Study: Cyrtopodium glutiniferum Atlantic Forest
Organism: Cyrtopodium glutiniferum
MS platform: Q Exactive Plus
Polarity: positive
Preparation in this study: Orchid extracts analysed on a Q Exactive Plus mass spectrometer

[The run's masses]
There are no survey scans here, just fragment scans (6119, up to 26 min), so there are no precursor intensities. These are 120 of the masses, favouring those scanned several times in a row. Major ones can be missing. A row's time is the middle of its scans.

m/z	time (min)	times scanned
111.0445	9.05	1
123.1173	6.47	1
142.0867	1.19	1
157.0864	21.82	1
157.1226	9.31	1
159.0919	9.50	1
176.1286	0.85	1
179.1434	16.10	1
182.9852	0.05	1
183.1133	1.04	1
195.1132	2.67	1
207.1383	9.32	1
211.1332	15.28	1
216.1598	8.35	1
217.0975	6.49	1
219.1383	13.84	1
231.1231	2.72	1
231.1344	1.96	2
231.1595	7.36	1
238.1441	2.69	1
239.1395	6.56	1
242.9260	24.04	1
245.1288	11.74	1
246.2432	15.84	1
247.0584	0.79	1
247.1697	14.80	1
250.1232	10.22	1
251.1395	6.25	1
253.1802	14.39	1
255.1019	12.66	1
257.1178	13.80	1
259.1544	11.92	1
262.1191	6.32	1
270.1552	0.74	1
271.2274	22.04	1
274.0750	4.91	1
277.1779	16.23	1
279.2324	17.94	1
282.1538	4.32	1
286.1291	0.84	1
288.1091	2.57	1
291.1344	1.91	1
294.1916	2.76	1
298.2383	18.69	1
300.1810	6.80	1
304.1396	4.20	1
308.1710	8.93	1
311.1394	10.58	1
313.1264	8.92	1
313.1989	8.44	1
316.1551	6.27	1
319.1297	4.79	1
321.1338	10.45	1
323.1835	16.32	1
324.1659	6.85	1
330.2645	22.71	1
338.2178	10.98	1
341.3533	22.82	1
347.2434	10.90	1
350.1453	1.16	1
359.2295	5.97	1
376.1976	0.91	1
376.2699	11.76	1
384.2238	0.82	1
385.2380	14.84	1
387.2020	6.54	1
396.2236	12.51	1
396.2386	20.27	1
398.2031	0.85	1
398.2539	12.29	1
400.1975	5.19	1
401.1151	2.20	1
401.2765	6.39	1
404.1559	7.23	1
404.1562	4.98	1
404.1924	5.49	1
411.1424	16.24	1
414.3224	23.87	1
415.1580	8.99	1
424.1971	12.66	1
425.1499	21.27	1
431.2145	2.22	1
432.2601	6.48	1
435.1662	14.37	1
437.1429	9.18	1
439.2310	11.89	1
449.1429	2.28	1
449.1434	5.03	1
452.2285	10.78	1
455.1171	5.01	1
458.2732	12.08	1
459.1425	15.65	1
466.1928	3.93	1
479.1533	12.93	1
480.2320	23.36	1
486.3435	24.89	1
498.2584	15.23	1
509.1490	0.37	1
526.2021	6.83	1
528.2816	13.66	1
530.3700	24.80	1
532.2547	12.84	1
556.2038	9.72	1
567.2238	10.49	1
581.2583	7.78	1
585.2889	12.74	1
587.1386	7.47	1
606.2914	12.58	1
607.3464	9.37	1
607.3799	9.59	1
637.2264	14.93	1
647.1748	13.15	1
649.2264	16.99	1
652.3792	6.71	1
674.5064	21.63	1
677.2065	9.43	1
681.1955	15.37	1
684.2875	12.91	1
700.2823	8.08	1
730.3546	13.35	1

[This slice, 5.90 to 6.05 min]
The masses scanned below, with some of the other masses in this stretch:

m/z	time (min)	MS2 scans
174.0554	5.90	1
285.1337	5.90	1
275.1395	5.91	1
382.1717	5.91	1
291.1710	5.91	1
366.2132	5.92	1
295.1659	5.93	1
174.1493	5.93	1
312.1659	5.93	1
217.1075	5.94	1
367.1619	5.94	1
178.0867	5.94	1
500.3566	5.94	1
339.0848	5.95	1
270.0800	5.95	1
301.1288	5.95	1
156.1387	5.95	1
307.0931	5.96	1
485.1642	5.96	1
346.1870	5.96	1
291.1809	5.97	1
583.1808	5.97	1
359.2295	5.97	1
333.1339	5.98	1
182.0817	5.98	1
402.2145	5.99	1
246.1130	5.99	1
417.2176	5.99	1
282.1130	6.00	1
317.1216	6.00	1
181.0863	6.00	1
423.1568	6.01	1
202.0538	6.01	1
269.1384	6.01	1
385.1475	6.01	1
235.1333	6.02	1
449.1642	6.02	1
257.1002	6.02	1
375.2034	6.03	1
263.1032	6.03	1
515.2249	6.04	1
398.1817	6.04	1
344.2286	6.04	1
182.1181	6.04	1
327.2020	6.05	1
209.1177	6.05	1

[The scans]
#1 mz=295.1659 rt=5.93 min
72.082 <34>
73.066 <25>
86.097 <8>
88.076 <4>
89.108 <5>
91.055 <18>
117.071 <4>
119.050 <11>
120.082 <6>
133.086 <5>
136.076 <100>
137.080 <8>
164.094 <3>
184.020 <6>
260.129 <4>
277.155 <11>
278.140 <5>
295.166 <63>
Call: Ion C15H23N2O4+, likely [M+H]+ of C15H22N2O4; structure open. (p = 0.96)

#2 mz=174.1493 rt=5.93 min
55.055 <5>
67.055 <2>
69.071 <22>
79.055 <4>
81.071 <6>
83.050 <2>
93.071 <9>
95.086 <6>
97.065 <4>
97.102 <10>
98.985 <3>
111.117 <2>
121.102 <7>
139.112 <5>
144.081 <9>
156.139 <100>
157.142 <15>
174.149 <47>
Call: The ion is C9H20NO2+. (p = 1.00)

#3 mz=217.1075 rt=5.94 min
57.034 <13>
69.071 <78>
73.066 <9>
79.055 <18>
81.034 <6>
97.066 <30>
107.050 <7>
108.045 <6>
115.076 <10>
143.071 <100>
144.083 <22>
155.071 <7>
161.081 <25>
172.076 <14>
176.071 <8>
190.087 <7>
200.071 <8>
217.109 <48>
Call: Ion C10H17O5+, likely [M+H]+ of C10H16O5; structure open. (p = 0.75)

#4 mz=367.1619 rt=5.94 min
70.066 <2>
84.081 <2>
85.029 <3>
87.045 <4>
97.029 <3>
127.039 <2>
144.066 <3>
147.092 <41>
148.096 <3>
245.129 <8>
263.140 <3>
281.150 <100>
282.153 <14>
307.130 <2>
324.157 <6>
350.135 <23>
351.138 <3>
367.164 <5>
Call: Ion C16H23N4O6+, likely [M+H]+ of C16H22N4O6; structure open. (p = 0.91)

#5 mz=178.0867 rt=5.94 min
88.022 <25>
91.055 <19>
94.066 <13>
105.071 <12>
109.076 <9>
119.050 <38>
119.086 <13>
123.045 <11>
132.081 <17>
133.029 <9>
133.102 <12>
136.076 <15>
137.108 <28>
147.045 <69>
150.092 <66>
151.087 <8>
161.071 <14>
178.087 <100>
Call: The ion is C10H12NO2+. (p = 0.99)

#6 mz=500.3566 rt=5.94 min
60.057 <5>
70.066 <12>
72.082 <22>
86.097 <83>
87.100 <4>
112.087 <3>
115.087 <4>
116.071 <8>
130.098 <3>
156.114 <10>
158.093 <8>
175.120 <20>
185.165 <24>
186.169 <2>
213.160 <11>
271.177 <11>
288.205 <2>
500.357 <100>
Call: The ion is C23H46N7O5+. (p = 0.99)

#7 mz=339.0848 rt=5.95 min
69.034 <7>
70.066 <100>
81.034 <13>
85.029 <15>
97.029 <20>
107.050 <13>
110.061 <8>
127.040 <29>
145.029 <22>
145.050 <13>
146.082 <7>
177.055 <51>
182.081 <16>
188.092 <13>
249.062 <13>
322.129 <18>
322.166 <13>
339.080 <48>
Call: Fragments with one fitting formula: 127.040 C6H7O3+, 107.050 C7H7O+, 97.029 C5H5O2+, 85.029 C4H5O2+, 70.066 C4H8N+.

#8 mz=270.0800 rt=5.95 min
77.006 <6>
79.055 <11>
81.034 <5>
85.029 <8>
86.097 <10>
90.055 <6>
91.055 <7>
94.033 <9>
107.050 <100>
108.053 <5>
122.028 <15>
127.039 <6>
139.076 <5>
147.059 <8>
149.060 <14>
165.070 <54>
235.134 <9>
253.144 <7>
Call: Ion C12H16NO4S+, likely [M+H]+ of C12H15NO4S; structure open. (p = 0.77)

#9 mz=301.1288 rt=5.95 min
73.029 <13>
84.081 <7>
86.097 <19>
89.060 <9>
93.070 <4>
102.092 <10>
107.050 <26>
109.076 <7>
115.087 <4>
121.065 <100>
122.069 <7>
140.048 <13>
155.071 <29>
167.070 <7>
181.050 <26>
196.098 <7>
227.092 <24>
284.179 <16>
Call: Precursor loses C6H10O4 to 155.071, C6H12O6 to 121.065. Fragments with one fitting formula: 155.071 C8H11O3+, 121.065 C8H9O+, 107.050 C7H7O+, 86.097 C5H12N+, 73.029 C3H5O2+.

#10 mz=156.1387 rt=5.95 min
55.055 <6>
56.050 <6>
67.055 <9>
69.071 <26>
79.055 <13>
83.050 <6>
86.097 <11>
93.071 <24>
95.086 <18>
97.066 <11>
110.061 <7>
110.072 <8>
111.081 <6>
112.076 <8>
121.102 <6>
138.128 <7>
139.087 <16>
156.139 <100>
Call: The ion is C9H18NO+. (p = 0.99)

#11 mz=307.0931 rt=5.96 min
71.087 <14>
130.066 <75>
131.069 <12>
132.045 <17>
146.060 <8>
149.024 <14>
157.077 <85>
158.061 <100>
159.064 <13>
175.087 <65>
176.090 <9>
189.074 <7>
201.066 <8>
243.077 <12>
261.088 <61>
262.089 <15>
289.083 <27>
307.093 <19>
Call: Ion C14H15N2O6+, likely [M+H]+ of C14H14N2O6; structure open. (p = 0.96)

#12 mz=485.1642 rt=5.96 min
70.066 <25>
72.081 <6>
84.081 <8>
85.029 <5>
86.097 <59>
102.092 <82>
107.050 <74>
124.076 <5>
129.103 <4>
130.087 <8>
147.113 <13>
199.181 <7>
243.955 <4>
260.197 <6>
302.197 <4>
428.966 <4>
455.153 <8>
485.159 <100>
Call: Fragments with one fitting formula: 107.050 C7H7O+, 102.092 C5H12NO+, 86.097 C5H12N+, 84.081 C5H10N+, 70.066 C4H8N+.

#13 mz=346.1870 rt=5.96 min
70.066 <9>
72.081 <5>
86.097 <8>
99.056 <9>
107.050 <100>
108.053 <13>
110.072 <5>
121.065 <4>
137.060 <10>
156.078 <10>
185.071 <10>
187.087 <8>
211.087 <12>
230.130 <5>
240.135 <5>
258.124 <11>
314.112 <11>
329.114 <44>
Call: Ion C16H28NO7+, likely [M+NH4]+ of C16H24O7; structure open.

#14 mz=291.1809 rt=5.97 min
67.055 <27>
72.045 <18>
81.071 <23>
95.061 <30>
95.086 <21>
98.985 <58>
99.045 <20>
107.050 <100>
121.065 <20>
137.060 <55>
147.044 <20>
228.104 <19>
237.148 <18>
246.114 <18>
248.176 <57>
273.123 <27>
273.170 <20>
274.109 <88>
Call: Tentative composition C14H27O6+.

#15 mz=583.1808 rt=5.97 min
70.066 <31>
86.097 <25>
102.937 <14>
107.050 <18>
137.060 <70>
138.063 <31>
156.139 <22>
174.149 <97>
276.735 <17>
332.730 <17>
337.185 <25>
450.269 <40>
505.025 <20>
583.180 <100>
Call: Fragments with one fitting formula: 107.050 C7H7O+, 86.097 C5H12N+, 70.066 C4H8N+.

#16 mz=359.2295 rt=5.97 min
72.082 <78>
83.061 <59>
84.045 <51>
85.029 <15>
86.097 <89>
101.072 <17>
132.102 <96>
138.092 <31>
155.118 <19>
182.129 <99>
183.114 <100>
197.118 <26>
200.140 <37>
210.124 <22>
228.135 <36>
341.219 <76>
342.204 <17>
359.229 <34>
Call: Precursor loses NH3 to 342.204, H2O to 341.219. Tentatively Gln-Val-Leu, CC(C)CC(NC(=O)C(NC(=O)C(N)CCC(N)=O)C(C)C)C(=O)O or a related isomer (C16H30N4O5, [M+H]+). (p = 0.51).
Chance of each structure for C16H30N4O5 [M+H]+: 0.17 Gln-Val-Leu, CC(C)CC(NC(=O)C(NC(=O)C(N)CCC(N)=O)C(C)C)C(=O)O | 0.12 Gln-Val-Ile, CCC(C)C(NC(=O)C(NC(=O)C(N)CCC(N)=O)C(C)C)C(=O)O | 0.71 other

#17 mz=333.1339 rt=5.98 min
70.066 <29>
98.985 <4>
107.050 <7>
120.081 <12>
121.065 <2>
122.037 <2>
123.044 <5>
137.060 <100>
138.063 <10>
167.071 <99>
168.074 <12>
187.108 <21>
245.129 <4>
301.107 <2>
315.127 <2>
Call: Possibly a dimer of the ion at 167.071. Fragments with one fitting formula: 120.081 C8H10N+, 107.050 C7H7O+, 70.066 C4H8N+. Formula candidates: C10H27N2O6P2+ 0.10.

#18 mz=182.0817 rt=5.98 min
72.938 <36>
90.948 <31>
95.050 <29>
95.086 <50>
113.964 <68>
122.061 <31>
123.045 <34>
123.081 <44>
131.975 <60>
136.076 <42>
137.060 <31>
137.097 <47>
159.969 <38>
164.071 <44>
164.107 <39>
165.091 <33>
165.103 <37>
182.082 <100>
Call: Precursor loses H2O to 164.071, CH3NO to 137.060, CH2O2 to 136.076, C2H4O2 to 122.061. Tentative composition C9H12NO3+.

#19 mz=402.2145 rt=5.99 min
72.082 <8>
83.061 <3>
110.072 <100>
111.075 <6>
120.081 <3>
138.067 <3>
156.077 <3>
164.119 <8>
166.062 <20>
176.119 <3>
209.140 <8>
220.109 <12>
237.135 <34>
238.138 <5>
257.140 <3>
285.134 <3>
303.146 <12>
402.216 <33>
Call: Tentatively CC(C)C(N)C(=O)NC(Cc1cnc[nH]1)C(=O)NC(Cc1ccccc1)C(=O)O or a related isomer (C20H27N5O4, [M+H]+). (p = 0.53).
Chance of each structure for C20H27N5O4 [M+H]+: 0.43 CC(C)C(N)C(=O)NC(Cc1cnc[nH]1)C(=O)NC(Cc1ccccc1)C(=O)O | 0.57 other

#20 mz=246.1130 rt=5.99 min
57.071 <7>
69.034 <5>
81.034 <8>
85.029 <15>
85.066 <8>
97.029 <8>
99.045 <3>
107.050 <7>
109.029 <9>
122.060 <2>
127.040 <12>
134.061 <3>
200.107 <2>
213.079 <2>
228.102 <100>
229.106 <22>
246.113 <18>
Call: The ion is C14H16NO3+. (p = 0.99)

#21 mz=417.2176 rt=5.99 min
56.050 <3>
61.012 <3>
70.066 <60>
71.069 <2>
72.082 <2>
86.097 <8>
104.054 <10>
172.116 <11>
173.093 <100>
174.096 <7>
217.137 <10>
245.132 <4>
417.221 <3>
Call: Ion C18H33N4O5S+, likely [M+H]+ of C18H32N4O5S; structure open. (p = 0.99). Likely class: Carboxylic acids and derivatives.
Chance of each structure for C18H32N4O5S [M+H]+: 0.09 CSCCC(N)C(=O)NC(CC(C)C)C(=O)N1CCCC1C(=O)NCC(=O)O (in silico) | 0.05 CCC(C)C(NC(=O)C(N)CCSC)C(=O)N1CCCC1C(=O)NCC(=O)O (in silico) | 0.86 other

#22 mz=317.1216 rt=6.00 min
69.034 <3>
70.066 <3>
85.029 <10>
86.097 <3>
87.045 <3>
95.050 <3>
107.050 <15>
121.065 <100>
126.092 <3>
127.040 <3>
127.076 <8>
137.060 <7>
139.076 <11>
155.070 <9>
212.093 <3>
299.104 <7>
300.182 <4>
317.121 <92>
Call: Ion C12H22NaO8+, likely [M+Na]+ of C12H22O8; structure open. This scan alone may not settle the call. (p = 0.90)

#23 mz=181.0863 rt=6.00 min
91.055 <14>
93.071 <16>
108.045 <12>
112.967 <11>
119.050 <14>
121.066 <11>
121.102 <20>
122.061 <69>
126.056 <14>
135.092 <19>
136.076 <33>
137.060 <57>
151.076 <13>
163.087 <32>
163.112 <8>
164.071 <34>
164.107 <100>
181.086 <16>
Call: Precursor loses CH2O to 151.076, C2H4O2 to 121.066. The ion is C10H13O3+. Some main peaks are unassigned, so the spectrum may be mixed.

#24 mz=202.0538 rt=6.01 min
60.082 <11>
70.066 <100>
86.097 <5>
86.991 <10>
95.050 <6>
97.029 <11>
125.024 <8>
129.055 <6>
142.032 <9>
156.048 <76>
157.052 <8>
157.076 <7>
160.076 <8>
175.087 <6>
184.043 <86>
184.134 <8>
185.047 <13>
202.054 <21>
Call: Ion C8H12NO3S+, likely [M+H]+ of C8H11NO3S; structure open. (p = 0.77)

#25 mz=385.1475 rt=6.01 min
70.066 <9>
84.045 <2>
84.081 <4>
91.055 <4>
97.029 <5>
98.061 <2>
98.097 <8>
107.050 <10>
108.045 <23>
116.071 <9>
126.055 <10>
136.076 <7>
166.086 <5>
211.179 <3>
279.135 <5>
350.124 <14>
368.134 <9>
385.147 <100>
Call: Fragments with one fitting formula: 126.055 C6H8NO2+, 116.071 C5H10NO2+, 108.045 C6H6NO+, 107.050 C7H7O+, 98.097 C6H12N+.

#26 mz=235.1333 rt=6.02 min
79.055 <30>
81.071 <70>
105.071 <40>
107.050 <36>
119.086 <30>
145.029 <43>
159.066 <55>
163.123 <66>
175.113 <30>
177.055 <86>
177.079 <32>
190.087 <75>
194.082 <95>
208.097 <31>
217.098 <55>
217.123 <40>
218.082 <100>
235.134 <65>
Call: Precursor loses H2O to 217.123, C2H4O2 to 175.113. The ion is C14H19O3+. (p = 0.97)

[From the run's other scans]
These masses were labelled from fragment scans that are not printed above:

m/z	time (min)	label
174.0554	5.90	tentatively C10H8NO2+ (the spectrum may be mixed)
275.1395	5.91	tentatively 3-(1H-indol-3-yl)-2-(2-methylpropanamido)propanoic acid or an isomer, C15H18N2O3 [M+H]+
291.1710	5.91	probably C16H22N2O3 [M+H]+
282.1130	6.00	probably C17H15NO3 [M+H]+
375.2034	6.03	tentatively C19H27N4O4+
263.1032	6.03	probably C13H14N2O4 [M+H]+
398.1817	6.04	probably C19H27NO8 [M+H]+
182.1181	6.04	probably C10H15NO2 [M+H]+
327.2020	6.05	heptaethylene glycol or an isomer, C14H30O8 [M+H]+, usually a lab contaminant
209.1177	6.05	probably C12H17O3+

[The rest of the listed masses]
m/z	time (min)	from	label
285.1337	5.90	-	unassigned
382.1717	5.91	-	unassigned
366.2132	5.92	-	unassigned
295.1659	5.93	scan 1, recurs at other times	probably C15H22N2O4 [M+H]+ (perhaps background, or a peak's tail)
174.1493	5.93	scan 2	C9H20NO2+
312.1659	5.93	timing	probably [M+NH4]+ of the molecule that gives 317.1216 (C12H22O8)
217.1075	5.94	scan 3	probably C10H16O5 [M+H]+
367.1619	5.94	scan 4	probably C16H22N4O6 [M+H]+
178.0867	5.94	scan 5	C10H12NO2+
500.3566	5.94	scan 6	C23H46N7O5+
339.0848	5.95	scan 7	unassigned
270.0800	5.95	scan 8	probably C12H15NO4S [M+H]+
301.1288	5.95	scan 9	unassigned
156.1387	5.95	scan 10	C9H18NO+
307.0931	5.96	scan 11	probably C14H14N2O6 [M+H]+
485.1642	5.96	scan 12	unassigned
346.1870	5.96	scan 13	probably C16H24O7 [M+NH4]+
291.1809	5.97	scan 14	tentatively C14H27O6+
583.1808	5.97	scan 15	unassigned
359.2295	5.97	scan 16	tentatively Gln-Val-Leu or an isomer, C16H30N4O5 [M+H]+
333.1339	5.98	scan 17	unassigned
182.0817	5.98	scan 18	tentatively C9H12NO3+
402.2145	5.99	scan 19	tentatively CC(C)C(N)C(=O)NC(Cc1cnc[nH]1)C(=O)NC(Cc1ccccc1)C(=O)O or an isomer, C20H27N5O4 [M+H]+
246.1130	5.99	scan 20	C14H16NO3+
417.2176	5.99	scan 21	probably C18H32N4O5S [M+H]+
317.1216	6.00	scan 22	probably C12H22O8 [M+Na]+
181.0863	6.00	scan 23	probably C10H13O3+ (the spectrum may be mixed)
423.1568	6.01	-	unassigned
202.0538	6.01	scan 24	probably C8H11NO3S [M+H]+
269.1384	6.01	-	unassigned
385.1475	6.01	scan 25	unassigned
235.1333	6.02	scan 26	C14H19O3+
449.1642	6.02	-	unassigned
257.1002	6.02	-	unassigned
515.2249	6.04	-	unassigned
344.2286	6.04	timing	probably [M+NH4]+ of the molecule that gives 327.2020 (heptaethylene glycol or an isomer), usually a lab contaminant

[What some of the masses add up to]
- At 6.00 min, 2 masses probably come from one molecule, C12H22O8: 317.1216 [M+Na]+ and 312.1659 [M+NH4]+.
- At 6.05 min, 2 masses probably come from one molecule, heptaethylene glycol or an isomer (C14H30O8), usually a lab contaminant: 327.2020 [M+H]+ and 344.2286 [M+NH4]+.